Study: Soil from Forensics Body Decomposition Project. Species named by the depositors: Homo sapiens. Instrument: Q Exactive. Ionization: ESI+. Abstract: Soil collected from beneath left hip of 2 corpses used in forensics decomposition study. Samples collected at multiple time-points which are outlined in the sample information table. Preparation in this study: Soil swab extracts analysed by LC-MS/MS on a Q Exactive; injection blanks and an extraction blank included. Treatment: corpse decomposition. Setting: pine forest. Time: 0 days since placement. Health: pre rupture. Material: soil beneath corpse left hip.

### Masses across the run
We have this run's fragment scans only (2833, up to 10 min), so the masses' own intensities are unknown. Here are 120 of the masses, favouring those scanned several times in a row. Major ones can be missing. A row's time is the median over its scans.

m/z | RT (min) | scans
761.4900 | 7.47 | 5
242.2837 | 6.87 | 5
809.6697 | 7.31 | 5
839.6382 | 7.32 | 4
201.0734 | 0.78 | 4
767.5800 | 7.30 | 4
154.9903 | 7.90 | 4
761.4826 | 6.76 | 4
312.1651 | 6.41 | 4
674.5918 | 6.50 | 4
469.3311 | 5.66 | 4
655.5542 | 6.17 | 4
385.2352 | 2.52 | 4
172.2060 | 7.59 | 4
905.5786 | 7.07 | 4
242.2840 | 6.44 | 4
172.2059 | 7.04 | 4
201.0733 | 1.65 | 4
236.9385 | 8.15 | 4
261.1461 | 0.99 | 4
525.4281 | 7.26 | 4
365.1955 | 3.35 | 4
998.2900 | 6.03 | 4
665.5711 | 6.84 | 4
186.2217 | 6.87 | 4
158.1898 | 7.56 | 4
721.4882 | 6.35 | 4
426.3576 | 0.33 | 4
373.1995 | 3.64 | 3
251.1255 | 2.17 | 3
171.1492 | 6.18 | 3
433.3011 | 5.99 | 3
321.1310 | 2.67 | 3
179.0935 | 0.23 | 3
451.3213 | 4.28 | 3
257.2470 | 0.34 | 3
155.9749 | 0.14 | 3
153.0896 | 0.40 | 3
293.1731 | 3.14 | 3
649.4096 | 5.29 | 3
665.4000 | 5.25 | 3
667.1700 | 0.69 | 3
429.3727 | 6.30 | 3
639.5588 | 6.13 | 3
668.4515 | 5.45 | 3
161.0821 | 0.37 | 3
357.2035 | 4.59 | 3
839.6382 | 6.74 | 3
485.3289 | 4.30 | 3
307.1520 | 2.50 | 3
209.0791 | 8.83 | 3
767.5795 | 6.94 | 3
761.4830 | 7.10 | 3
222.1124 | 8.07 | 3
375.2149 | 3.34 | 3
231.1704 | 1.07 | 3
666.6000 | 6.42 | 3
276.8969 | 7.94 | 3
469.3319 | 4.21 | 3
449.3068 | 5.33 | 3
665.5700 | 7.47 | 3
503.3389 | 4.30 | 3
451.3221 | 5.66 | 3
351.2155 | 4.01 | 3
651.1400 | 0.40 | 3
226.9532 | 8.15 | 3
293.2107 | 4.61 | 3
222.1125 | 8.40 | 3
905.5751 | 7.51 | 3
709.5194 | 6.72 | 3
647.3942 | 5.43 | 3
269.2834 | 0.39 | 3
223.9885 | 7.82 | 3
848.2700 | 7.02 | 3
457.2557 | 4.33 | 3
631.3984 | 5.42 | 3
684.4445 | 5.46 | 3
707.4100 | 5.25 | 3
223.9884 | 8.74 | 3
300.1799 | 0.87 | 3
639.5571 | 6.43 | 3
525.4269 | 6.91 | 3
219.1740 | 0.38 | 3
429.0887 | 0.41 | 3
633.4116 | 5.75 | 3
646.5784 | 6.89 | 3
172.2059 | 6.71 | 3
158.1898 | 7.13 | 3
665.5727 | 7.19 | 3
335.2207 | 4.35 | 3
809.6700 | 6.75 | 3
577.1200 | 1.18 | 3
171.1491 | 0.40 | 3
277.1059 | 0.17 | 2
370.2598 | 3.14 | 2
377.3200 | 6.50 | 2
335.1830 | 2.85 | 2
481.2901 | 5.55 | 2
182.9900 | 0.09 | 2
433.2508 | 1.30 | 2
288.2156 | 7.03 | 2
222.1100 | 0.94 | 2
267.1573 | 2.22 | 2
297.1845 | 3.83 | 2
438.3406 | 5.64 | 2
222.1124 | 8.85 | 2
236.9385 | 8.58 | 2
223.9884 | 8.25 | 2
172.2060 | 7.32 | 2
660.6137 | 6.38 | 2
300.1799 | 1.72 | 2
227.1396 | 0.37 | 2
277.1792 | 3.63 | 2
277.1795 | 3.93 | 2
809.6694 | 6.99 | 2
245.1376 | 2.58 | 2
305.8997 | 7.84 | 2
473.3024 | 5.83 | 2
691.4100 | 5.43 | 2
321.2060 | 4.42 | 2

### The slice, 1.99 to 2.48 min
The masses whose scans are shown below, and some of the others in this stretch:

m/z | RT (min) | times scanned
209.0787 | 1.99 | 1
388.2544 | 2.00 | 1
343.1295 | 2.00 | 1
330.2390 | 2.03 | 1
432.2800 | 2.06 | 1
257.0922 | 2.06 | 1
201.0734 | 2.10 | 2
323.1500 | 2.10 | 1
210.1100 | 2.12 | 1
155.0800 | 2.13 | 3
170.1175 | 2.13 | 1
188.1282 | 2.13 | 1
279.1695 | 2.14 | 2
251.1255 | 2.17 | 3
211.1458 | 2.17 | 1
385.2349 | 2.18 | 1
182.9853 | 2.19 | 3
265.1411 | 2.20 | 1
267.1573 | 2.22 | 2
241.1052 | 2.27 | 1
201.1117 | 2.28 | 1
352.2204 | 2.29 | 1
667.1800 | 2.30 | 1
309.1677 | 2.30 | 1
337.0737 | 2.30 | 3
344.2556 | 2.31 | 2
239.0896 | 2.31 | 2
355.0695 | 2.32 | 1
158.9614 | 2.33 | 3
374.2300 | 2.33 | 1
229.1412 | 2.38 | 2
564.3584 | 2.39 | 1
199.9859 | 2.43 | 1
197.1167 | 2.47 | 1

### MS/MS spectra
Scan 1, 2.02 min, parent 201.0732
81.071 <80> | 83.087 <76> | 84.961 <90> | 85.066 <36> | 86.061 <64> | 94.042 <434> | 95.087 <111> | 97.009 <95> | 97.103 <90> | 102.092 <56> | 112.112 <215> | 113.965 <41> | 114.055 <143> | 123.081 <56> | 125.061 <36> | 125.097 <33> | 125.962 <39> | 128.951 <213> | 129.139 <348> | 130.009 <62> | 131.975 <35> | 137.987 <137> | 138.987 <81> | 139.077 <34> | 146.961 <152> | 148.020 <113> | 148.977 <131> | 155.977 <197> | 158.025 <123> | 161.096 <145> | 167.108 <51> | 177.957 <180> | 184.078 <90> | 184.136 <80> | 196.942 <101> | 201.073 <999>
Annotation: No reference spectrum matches. No formula scored well.

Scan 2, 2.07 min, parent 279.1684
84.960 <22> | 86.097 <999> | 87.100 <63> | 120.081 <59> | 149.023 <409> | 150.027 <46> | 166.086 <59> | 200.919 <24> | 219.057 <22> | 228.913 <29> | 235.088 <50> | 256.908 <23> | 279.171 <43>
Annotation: Ion C15H23N2O3+, likely [M+H]+ of C15H22N2O3; structure open. This scan alone may not settle the call.
Fragment ions:
- 279.171 precursor
- 166.086 C9H12NO2+
- 149.023 C8H5O3+
- 120.081 C8H10N+
- 86.097 C5H12N+

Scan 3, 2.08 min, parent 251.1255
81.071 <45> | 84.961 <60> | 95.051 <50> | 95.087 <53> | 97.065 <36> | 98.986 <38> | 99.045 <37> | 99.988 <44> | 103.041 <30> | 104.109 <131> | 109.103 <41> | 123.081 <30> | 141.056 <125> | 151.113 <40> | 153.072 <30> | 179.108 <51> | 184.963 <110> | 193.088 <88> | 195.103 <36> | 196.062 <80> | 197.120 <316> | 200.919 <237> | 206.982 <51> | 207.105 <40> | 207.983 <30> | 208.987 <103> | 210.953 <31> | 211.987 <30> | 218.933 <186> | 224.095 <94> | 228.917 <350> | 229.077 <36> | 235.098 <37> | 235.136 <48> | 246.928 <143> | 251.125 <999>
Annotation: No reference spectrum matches. No formula scored well. Low-mass fragments fit 97.065 C6H9O+.

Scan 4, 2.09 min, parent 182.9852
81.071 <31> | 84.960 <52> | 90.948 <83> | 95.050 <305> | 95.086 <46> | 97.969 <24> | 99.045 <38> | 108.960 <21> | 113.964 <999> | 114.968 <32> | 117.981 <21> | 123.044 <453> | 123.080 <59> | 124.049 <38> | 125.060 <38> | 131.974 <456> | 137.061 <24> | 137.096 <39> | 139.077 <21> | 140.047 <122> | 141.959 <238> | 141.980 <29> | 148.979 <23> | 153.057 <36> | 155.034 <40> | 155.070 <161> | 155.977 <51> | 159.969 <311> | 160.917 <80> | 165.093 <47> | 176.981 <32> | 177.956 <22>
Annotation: Likely iron adduct ion: FeC5H7N2O2+.

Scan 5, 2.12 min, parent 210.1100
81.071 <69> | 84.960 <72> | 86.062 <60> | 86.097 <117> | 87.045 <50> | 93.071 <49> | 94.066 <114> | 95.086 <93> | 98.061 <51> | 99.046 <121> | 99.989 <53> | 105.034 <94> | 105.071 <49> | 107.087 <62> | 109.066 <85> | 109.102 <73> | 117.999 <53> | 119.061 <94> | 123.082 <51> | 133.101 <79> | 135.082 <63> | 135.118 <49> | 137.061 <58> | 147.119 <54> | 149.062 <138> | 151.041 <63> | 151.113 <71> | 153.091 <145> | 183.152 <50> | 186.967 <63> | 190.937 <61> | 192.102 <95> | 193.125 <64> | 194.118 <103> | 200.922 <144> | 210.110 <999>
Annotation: Composition C9H17NNaO3+; not identified further. This ion alone may not settle the call.

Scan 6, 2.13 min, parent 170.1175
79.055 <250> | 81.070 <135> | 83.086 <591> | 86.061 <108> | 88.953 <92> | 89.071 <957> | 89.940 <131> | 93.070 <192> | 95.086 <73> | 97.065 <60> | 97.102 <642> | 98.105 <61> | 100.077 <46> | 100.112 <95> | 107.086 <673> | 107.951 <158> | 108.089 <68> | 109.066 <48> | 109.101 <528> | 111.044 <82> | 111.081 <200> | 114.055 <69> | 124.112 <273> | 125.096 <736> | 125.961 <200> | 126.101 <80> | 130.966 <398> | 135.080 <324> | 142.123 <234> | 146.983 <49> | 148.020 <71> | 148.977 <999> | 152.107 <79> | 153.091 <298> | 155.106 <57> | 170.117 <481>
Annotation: Composition C9H16NO2+; not identified further.
Fragment ions:
- 170.117 precursor
- 153.091 C9H13O2+ (loss of NH3)
- 152.107 C9H14NO+ (loss of H2O)
- 142.123 C8H16NO+ (loss of CO)
- 135.080 C9H11O+ (loss of H2O + NH3)
- 125.096 C8H13O+ (loss of CH3NO)
- 124.112 C8H14N+ (loss of CH2O2)
- 114.055 C5H8NO2+ (loss of C4H8)
- 111.081 C7H11O+ (loss of C2H5NO)
- 111.044 C6H7O2+ (loss of C3H9N)
- 109.101 C8H13+ (loss of CH3NO2)
- 107.086 C8H11+ (loss of CH5NO2)
- 100.112 C6H14N+ (loss of C3H2O2)
- 97.102 C7H13+ (loss of C2H3NO2)
- 97.065 C6H9O+ (loss of C3H7NO)
- 95.086 C7H11+ (loss of C2H5NO2)
- 93.070 C7H9+ (loss of C2H7NO2)
- 86.061 C4H8NO+ (loss of C5H8O)
- 83.086 C6H11+ (loss of C3H5NO2)
- 81.070 C6H9+ (loss of C3H7NO2)
- 79.055 C6H7+ (loss of C3H9NO2)

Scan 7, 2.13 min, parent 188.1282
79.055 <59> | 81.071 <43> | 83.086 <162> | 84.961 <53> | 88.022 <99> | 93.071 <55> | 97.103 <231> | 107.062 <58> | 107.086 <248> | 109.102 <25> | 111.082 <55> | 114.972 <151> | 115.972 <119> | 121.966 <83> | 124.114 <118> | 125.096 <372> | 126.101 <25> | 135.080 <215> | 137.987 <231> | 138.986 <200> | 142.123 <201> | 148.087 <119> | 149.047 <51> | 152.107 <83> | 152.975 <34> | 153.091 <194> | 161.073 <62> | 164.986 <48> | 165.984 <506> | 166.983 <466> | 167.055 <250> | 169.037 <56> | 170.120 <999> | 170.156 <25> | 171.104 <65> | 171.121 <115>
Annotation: Ion C9H18NO3+, likely [M+H]+ of C9H17NO3; structure open.

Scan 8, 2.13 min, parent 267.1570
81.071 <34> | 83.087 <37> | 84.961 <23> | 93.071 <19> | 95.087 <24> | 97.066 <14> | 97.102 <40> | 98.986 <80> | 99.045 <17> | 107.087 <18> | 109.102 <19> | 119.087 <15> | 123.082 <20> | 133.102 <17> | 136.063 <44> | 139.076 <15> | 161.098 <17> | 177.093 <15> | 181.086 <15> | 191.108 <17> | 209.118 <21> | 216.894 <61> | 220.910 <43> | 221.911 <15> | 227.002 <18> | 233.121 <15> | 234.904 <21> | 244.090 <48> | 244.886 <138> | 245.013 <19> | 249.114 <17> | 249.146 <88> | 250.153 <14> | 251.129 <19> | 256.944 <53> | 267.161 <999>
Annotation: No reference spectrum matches. No formula scored well. Mass differences fit H2O to 249.146.

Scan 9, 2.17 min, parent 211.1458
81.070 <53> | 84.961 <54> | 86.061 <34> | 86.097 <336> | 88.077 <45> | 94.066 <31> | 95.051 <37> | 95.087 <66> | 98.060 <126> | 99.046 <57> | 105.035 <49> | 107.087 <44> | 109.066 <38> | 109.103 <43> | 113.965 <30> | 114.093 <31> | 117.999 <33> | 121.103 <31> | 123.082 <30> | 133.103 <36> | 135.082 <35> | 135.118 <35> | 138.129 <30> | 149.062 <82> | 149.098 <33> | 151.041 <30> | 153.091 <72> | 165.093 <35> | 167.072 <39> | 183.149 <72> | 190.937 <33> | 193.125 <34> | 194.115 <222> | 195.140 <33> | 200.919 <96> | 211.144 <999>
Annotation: Tentative composition C11H19N2O2+.

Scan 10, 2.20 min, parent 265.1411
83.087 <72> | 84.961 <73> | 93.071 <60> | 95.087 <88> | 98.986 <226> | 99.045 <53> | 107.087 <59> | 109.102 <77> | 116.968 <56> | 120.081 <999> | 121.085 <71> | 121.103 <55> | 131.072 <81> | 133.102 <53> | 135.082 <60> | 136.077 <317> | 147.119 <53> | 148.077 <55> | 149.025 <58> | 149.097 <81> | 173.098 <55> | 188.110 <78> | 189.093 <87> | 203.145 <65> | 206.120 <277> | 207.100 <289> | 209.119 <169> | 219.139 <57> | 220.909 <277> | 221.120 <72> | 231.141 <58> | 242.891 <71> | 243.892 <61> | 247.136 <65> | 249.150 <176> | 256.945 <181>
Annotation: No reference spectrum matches. No formula scored well. Low-mass fragments fit 120.081 C8H10N+. Possible markers: 120.081 (phenylalanine immonium).

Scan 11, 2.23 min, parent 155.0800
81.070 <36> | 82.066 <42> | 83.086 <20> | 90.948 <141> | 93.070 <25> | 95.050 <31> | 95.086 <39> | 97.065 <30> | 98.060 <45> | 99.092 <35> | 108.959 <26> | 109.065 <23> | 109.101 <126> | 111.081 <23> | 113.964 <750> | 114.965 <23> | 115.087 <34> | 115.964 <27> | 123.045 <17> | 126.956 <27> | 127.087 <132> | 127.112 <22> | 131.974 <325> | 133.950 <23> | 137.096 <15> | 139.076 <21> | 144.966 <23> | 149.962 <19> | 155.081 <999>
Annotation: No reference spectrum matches. No formula scored well. Low-mass fragments fit 127.087 C6H11N2O+, 98.060 C5H8NO+.

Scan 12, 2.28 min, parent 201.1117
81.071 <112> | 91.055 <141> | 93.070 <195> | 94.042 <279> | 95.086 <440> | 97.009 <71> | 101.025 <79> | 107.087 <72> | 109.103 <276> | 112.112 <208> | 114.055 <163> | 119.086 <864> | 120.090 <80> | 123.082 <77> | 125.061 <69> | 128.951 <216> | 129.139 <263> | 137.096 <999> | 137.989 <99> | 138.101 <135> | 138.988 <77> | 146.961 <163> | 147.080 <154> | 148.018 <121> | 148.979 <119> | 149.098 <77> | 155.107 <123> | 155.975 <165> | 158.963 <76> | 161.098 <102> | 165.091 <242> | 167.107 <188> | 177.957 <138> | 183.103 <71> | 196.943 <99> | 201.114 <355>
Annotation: Ion C10H17O4+, likely [M+H]+ of C10H16O4; structure open.
Fragment ions:
- 201.114 precursor
- 165.091 C10H13O2+ (loss of 2 H2O)
- 155.107 C9H15O2+ (loss of CH2O2)
- 147.080 C10H11O+ (loss of 3 H2O)
- 137.096 C9H13O+ (loss of CH2O2 + H2O)
- 119.086 C9H11+
- 95.086 C7H11+
- 94.042 C6H6O+•
- 93.070 C7H9+
- 91.055 C7H7+

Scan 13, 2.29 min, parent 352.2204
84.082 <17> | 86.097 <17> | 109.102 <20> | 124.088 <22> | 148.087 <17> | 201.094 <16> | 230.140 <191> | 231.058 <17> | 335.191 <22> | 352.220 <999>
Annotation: Ion C16H31N3NaO4+, likely [M+Na]+ of C16H31N3O4; structure open. Class: Polypeptides. This ion alone may not settle the call.
Fragment ions:
- 352.220 precursor
- 230.140 C11H20NO4+
- 148.087 C8H10N3+
- 124.088 C6H10N3+
- 109.102 C8H13+
- 86.097 C5H12N+

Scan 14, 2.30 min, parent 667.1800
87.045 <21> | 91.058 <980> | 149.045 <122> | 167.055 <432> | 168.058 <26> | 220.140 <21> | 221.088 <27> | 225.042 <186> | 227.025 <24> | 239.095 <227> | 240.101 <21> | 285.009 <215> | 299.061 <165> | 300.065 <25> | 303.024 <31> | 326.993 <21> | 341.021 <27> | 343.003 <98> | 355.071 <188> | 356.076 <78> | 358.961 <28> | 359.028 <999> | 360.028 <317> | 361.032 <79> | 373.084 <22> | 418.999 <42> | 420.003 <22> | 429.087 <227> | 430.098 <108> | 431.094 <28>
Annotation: Reads as siloxane background ion.

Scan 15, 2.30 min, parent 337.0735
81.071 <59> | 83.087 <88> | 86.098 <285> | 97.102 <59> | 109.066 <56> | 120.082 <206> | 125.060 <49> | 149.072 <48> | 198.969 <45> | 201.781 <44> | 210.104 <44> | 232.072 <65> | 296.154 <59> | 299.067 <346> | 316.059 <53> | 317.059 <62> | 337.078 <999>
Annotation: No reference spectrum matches. No formula scored well. Low-mass fragments fit 125.060 C7H9O2+, 81.071 C6H9+.

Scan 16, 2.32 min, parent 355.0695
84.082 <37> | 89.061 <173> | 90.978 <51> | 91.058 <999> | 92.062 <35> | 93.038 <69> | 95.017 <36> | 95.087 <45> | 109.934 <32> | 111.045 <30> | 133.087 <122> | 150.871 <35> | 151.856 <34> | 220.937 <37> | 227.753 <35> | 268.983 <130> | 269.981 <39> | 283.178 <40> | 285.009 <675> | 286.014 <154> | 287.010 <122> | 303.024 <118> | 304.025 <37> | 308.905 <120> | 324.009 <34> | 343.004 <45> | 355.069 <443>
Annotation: Reads as siloxane background ion. This scan alone may not settle the call.

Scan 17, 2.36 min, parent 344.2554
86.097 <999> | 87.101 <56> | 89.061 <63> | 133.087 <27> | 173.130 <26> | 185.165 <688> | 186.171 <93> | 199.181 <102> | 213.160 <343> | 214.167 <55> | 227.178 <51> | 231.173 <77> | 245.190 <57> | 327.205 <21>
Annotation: Tentatively Val-Leu-Ile, CCC(C)C(NC(=O)C(CC(C)C)NC(=O)C(N)C(C)C)C(=O)O or a related isomer (C17H33N3O4, [M+H]+). Class: Polypeptides.
Fragment ions:
- 213.160 C11H21N2O2+
- 199.181 C11H23N2O+
- 185.165 C10H21N2O+
- 86.097 C5H12N+

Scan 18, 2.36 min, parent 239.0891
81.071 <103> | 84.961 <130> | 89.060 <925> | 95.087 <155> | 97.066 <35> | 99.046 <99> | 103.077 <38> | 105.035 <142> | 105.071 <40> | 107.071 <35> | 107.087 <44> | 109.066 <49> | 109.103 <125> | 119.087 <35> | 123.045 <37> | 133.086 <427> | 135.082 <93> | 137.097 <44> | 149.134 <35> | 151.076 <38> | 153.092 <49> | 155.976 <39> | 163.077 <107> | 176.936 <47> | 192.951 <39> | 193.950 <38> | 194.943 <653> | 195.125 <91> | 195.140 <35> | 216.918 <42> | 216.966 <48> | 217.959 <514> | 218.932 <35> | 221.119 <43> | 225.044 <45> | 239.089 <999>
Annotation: Tentative composition C10H16NaO5+. This ion alone may not settle the call.

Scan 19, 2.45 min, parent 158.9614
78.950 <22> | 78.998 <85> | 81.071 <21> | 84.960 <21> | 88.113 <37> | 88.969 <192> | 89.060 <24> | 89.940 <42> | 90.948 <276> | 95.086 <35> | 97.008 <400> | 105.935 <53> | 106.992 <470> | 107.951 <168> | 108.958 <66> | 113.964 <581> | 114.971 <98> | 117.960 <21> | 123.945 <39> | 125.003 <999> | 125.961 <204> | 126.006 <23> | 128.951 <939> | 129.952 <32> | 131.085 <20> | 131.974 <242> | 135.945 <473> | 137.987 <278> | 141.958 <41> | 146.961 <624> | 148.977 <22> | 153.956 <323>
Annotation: Reads as salt cluster ion.

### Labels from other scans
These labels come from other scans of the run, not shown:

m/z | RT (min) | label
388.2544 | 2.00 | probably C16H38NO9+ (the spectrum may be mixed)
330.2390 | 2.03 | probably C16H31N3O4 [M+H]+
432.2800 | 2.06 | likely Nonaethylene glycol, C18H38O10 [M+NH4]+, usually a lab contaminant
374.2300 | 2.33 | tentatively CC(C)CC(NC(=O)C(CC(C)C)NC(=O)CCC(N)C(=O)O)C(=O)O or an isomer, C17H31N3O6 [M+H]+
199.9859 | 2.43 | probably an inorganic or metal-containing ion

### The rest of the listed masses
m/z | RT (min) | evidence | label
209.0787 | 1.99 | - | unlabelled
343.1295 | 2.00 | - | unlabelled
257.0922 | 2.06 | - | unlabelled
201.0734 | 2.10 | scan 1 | unlabelled
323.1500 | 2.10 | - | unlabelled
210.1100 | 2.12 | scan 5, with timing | probably [M+Na]+ of the molecule that gives 188.1282 (C9H17NO3)
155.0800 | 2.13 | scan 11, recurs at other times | unlabelled (perhaps background, or a peak's tail)
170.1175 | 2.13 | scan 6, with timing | probably [M+H-H2O]+ of the molecule that gives 188.1282 (C9H17NO3)
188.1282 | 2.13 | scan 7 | probably C9H17NO3 [M+H]+
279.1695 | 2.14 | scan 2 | probably C15H22N2O3 [M+H]+
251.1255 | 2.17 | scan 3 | unlabelled
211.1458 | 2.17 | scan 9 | tentatively C11H19N2O2+
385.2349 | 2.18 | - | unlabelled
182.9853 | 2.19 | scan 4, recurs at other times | probably an iron adduct ion (perhaps background, or a peak's tail)
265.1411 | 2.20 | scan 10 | unlabelled
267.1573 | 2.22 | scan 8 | unlabelled
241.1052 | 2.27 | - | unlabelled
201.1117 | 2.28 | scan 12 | probably C10H16O4 [M+H]+
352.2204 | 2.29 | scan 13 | probably C16H31N3O4 [M+Na]+
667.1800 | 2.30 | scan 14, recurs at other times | probably a siloxane background ion (perhaps background, or a peak's tail)
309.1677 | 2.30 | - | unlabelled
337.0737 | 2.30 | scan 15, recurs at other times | unlabelled (perhaps background, or a peak's tail)
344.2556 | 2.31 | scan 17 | tentatively Val-Leu-Ile or an isomer, C17H33N3O4 [M+H]+
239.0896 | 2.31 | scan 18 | tentatively C10H16NaO5+
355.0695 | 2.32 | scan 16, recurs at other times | probably a siloxane background ion (perhaps background, or a peak's tail)
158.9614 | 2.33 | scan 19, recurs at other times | probably a salt cluster ion (perhaps background, or a peak's tail)
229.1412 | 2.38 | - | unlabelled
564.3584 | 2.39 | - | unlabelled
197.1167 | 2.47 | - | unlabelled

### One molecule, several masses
- At 2.13 min, 3 masses probably come from one molecule, C9H17NO3: 188.1282 [M+H]+, 210.1100 [M+Na]+ and 170.1175 [M+H-H2O]+.